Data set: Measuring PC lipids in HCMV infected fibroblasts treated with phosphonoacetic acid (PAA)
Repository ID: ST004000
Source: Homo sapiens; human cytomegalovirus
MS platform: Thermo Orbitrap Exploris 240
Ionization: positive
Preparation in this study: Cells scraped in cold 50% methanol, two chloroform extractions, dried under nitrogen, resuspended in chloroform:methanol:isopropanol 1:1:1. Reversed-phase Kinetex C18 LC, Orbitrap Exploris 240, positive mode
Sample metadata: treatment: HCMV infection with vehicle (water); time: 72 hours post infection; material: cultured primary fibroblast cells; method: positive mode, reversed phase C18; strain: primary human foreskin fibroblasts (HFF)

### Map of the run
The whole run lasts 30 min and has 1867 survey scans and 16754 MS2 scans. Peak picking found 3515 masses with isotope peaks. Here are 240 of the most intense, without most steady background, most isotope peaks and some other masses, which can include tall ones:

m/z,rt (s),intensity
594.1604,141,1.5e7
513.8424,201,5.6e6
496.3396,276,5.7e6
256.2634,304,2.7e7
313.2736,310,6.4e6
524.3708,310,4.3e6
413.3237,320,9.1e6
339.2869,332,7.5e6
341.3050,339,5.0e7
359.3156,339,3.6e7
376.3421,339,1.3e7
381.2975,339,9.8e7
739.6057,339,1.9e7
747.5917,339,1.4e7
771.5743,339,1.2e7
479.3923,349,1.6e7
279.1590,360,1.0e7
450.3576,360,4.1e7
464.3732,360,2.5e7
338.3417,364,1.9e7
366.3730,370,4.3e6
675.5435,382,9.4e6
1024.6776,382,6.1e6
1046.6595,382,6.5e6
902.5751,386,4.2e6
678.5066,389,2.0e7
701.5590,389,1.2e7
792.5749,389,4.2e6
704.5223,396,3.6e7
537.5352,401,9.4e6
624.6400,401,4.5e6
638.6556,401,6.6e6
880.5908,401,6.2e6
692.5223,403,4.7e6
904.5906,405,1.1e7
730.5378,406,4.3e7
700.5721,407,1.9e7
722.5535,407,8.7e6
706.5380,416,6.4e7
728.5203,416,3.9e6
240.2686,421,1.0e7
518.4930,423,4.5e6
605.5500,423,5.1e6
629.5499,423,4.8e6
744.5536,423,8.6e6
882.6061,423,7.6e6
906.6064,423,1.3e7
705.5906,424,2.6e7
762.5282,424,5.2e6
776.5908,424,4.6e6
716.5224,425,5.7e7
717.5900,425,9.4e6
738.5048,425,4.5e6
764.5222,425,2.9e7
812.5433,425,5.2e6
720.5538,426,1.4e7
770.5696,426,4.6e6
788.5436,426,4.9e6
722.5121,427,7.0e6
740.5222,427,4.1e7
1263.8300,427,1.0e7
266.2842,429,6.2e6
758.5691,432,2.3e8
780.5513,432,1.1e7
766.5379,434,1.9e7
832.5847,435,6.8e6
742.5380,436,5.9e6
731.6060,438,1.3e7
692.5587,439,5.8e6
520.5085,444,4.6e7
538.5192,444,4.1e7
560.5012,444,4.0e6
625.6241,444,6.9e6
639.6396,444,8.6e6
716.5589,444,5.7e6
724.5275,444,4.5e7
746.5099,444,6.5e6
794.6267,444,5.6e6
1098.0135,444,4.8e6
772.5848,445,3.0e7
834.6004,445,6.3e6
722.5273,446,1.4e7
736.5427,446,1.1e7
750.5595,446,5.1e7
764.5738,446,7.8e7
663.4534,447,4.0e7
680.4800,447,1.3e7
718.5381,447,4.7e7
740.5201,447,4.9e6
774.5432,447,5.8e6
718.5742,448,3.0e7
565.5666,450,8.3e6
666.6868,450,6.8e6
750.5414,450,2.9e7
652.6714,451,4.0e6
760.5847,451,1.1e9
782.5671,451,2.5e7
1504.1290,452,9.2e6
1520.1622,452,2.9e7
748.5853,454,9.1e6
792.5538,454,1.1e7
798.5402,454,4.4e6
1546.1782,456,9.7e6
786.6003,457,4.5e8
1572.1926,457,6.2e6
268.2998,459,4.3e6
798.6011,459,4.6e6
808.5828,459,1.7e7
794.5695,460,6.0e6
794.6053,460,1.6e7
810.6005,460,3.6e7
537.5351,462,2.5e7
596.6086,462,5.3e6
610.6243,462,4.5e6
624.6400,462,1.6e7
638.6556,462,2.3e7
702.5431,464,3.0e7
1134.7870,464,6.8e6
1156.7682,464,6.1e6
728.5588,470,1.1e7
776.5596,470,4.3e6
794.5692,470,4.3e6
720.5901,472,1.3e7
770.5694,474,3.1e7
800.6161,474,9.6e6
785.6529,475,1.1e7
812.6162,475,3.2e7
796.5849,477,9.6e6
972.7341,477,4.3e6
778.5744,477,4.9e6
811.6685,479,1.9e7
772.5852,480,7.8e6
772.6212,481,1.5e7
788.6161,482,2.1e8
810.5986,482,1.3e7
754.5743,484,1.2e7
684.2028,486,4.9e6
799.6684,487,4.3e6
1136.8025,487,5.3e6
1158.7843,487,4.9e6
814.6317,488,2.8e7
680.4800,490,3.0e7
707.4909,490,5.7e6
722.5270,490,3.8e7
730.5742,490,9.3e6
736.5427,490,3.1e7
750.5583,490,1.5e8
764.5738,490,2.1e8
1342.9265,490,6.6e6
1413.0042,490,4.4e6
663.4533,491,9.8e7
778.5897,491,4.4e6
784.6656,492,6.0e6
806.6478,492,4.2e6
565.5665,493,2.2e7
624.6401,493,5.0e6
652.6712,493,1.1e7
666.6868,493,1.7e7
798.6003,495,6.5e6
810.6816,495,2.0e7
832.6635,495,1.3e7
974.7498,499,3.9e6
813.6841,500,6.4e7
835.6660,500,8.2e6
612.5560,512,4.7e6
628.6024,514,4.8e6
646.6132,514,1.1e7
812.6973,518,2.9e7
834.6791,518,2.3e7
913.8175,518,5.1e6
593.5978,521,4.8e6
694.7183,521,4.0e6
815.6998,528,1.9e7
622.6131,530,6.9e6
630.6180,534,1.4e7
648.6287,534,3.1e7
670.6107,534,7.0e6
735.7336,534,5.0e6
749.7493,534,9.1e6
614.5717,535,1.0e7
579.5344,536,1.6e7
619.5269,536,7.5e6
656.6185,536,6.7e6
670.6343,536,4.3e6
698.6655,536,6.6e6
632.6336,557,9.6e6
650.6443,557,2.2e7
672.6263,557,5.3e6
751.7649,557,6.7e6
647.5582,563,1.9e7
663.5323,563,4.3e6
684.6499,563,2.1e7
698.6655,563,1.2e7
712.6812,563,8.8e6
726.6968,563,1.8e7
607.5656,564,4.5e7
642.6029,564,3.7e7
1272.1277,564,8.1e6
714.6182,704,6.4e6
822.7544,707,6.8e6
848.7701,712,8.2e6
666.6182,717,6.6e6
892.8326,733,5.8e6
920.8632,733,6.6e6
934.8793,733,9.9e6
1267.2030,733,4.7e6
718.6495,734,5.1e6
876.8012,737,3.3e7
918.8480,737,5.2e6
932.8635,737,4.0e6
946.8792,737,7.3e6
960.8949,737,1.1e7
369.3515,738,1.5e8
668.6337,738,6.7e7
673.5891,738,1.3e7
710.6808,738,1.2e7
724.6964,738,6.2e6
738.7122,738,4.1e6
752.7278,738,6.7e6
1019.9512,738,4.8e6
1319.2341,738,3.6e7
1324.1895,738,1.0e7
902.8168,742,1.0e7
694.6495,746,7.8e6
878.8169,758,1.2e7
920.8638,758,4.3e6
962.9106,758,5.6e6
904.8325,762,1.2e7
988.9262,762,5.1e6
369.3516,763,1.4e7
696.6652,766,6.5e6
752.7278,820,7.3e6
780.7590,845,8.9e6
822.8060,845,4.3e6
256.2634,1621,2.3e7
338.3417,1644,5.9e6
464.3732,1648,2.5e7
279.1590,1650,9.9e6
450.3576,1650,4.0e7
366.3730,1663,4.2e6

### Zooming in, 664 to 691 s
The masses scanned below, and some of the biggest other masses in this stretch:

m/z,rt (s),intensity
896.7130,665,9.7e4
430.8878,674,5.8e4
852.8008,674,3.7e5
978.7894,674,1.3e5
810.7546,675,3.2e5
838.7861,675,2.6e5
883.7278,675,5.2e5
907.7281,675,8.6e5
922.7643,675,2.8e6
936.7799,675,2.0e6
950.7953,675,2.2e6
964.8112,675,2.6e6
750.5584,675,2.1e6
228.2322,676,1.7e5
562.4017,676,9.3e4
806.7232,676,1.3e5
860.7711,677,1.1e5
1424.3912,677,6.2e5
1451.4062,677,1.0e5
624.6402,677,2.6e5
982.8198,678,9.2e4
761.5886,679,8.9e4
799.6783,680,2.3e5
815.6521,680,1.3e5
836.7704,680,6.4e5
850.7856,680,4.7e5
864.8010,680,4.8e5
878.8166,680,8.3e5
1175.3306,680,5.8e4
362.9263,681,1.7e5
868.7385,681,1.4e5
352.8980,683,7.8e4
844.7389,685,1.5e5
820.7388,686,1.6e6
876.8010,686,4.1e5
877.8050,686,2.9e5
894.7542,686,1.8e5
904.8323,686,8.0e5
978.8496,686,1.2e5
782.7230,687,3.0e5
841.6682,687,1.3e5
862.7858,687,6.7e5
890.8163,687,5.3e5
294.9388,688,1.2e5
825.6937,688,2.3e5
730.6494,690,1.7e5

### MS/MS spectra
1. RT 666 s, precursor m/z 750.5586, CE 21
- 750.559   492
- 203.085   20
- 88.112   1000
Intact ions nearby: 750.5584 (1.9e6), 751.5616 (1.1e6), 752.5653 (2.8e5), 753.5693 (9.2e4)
Formula candidates: C47H77NO4P+, score 0.32.

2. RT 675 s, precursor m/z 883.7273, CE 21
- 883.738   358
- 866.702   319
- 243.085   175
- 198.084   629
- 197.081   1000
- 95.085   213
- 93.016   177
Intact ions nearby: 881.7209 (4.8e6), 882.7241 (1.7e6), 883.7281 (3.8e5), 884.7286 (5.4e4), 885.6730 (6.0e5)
Mass differences fit NH3 to 866.702.

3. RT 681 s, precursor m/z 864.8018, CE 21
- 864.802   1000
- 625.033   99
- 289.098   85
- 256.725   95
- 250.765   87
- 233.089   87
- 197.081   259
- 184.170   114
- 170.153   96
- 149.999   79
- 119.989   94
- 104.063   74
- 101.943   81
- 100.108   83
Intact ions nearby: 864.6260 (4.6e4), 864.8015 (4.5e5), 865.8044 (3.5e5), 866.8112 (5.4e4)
Tentative composition C54H106NO6+. A better scan would help confirm this.

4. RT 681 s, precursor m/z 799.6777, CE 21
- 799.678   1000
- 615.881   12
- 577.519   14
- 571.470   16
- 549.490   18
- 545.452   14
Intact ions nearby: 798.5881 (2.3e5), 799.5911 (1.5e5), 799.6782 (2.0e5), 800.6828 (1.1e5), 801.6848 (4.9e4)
Tentative composition C49H92NaO6+. This ion alone may not settle the call. (p = 0.76).
Peaks: m/z 545.452 C33H62NaO4+; m/z 571.470 C35H64NaO4+; m/z 577.519 C37H69O4+; m/z 799.678 C49H92NaO6+ (precursor)

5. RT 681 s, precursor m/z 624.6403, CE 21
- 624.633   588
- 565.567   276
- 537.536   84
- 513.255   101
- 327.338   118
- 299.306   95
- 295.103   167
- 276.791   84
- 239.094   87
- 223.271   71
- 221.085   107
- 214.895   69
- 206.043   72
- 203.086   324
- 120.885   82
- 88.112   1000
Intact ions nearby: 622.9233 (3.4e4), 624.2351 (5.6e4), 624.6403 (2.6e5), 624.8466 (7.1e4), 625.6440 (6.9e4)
Mass differences fit C3H9N to 565.567. Formula candidates: C39H82N3O2+, score 0.37.

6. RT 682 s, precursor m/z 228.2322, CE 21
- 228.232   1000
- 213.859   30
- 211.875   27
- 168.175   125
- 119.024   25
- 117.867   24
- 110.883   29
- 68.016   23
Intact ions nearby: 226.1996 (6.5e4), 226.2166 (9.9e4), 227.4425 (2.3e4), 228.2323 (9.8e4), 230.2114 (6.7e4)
Tentative composition C14H30NO+.

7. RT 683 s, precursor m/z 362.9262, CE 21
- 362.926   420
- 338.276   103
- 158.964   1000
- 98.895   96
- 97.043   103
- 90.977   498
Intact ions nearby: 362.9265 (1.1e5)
Likely salt cluster ion. (p = 0.65)

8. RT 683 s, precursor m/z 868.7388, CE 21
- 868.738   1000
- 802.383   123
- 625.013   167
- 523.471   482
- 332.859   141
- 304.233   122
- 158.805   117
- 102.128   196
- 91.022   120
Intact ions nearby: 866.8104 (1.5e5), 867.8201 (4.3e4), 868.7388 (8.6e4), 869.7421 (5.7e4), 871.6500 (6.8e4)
Tentative composition C55H98NO6+.

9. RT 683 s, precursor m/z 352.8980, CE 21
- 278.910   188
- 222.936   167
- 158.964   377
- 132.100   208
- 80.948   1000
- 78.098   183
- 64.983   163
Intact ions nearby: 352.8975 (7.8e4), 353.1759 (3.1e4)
Likely inorganic or metal-containing ion. (p = 0.65)

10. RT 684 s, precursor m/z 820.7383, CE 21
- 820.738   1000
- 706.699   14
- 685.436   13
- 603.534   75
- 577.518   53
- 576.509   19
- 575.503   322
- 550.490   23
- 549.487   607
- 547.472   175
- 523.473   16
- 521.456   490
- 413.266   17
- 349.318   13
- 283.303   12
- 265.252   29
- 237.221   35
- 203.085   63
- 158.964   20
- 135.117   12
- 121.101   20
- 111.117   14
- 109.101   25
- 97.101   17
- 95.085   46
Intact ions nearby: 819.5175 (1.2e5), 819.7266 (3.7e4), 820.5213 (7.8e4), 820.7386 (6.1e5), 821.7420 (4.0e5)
Level 3: TG 48:2 | C51H94O6 | [M+NH4]+.
Peaks: m/z 95.085 C7H11+; m/z 109.101 C8H13+; m/z 203.085 C16H11+; m/z 237.221 C16H29O+; m/z 265.252 C18H33O+; m/z 521.456 C33H61O4+; m/z 547.472 C35H63O4+; m/z 549.487 C35H65O4+; m/z 575.503 C37H67O4+; m/z 577.518 C37H69O4+; m/z 603.534 C39H71O4+; m/z 820.738 C51H98NO6+ (precursor)

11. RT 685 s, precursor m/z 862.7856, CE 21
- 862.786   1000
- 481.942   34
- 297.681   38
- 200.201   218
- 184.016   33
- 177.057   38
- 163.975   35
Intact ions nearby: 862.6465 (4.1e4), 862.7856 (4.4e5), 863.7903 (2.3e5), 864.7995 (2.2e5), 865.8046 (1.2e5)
Tentative composition C54H104NO6+. A better scan would help confirm this. (p = 0.69).
Peaks: m/z 200.201 C12H26NO+; m/z 862.786 C54H104NO6+ (precursor)

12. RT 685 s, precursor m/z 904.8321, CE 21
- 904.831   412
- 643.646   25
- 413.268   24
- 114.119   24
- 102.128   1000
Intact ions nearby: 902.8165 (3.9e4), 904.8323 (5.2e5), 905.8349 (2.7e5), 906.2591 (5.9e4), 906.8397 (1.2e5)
Tentative composition C57H110NO6+. (p = 0.67)

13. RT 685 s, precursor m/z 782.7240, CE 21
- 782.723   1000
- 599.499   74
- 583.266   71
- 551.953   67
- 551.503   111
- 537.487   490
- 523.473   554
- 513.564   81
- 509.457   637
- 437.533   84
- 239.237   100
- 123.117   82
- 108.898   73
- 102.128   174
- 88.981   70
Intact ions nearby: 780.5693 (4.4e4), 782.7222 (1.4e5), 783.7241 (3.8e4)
The ion is C48H96NO6+. (p = 1.00). Likely class: Glycerolipids.
Peaks: m/z 123.117 C9H15+; m/z 239.237 C16H31O+; m/z 509.457 C32H61O4+; m/z 523.473 C33H63O4+; m/z 537.487 C34H65O4+; m/z 551.503 C35H67O4+; m/z 782.723 C48H96NO6+ (precursor)

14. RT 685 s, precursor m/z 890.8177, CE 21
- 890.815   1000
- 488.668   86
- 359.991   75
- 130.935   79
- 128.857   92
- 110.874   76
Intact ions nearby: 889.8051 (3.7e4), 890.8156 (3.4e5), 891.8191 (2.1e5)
Tentative composition C56H108NO6+. A better scan would help confirm this.

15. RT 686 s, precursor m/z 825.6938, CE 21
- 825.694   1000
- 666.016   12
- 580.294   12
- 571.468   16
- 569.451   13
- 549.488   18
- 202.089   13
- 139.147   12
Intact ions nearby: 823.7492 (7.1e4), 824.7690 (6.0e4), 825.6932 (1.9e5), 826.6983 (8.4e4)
Elutes with scan 10, and together they fit one molecule, C51H94O6, as [M+NH4]+ there and [M+Na]+ here. That would make the ion C51H94NaO6+.

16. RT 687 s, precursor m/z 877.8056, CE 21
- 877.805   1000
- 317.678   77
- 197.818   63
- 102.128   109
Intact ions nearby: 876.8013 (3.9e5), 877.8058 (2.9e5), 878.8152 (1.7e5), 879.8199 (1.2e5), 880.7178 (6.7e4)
Tentative composition C55H106NO6+. What was isolated is the M+1 isotope of that ion.

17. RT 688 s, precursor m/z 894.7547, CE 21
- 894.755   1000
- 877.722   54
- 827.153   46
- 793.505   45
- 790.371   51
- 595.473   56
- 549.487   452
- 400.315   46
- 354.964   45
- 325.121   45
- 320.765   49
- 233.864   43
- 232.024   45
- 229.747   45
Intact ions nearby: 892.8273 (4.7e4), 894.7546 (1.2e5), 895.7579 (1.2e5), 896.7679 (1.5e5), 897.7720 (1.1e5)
C57H100NO6+; most likely C57H96O6 as [M+NH4]+. No structure assigned. (p = 0.80). Likely class: Glycerolipids.
Peaks: m/z 232.024 C11H6NO5+; m/z 549.487 C35H65O4+; m/z 595.473 C39H63O4+; m/z 894.755 C57H100NO6+ (precursor)

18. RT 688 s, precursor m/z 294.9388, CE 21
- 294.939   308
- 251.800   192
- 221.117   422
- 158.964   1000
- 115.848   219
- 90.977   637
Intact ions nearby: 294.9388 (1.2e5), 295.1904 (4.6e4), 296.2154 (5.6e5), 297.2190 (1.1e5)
Likely salt cluster ion. (p = 0.65)

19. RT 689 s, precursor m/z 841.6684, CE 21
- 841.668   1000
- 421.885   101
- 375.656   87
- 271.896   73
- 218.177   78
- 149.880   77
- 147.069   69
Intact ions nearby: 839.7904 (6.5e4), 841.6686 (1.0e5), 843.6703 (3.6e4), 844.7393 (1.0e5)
Elutes with scan 10, and together they fit one molecule, C51H94O6, as [M+NH4]+ there and [M+K]+ here. The ion is then C51H94KO6+.

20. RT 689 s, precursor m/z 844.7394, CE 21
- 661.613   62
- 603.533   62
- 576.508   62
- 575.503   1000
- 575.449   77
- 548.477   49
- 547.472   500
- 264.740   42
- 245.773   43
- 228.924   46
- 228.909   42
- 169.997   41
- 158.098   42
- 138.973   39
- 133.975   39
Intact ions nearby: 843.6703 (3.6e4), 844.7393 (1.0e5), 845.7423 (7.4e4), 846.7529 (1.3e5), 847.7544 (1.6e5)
C53H98NO6+; most likely C53H94O6 as [M+NH4]+. No structure assigned. (p = 1.00). Likely class: Glycerolipids.
Peaks: m/z 547.472 C35H63O4+; m/z 575.503 C37H67O4+; m/z 603.533 C39H71O4+; m/z 661.613 C43H81O4+ loss of C10H17NO2

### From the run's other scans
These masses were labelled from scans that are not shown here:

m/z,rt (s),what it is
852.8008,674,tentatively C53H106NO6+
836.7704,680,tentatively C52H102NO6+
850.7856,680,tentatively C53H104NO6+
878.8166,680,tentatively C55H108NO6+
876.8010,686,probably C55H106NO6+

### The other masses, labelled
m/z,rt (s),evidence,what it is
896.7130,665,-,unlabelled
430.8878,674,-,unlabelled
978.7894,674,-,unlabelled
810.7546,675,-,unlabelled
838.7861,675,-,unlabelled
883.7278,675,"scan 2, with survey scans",probably an isotope peak of 880.7175
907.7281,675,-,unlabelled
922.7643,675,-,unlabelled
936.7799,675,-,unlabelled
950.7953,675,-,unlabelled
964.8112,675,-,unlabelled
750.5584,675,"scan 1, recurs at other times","unlabelled (perhaps background, or a peak's tail)"
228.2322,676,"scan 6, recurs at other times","tentatively C14H30NO+ (perhaps background, or a peak's tail)"
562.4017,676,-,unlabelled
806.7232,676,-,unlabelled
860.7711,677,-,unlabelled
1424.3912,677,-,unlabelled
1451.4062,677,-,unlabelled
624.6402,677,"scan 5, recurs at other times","unlabelled (perhaps background, or a peak's tail)"
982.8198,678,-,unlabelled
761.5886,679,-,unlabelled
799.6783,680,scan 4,tentatively C49H92NaO6+
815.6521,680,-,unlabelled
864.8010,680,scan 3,tentatively C54H106NO6+
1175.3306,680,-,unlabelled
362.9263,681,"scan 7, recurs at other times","probably a salt cluster ion (perhaps background, or a peak's tail)"
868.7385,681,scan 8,tentatively C55H98NO6+
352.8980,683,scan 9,probably an inorganic or metal-containing ion
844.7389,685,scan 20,probably C53H94O6 [M+NH4]+
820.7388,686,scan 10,"TG 48:2, C51H94O6 [M+NH4]+"
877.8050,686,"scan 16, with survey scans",probably an isotope peak of 876.8010
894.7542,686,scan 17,probably C57H96O6 [M+NH4]+
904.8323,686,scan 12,tentatively C57H110NO6+
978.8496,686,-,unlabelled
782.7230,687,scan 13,C48H96NO6+
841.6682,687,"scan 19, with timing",probably [M+K]+ of the molecule that gives 820.7388 (TG 48:2)
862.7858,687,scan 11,tentatively C54H104NO6+
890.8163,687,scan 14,tentatively C56H108NO6+
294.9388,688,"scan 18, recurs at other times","probably a salt cluster ion (perhaps background, or a peak's tail)"
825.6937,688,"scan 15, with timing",probably [M+Na]+ of the molecule that gives 820.7388 (TG 48:2)
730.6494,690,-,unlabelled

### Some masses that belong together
- At 686 s, 3 masses probably come from one molecule, TG 48:2 (C51H94O6): 820.7388 [M+NH4]+, 825.6937 [M+Na]+ and 841.6682 [M+K]+.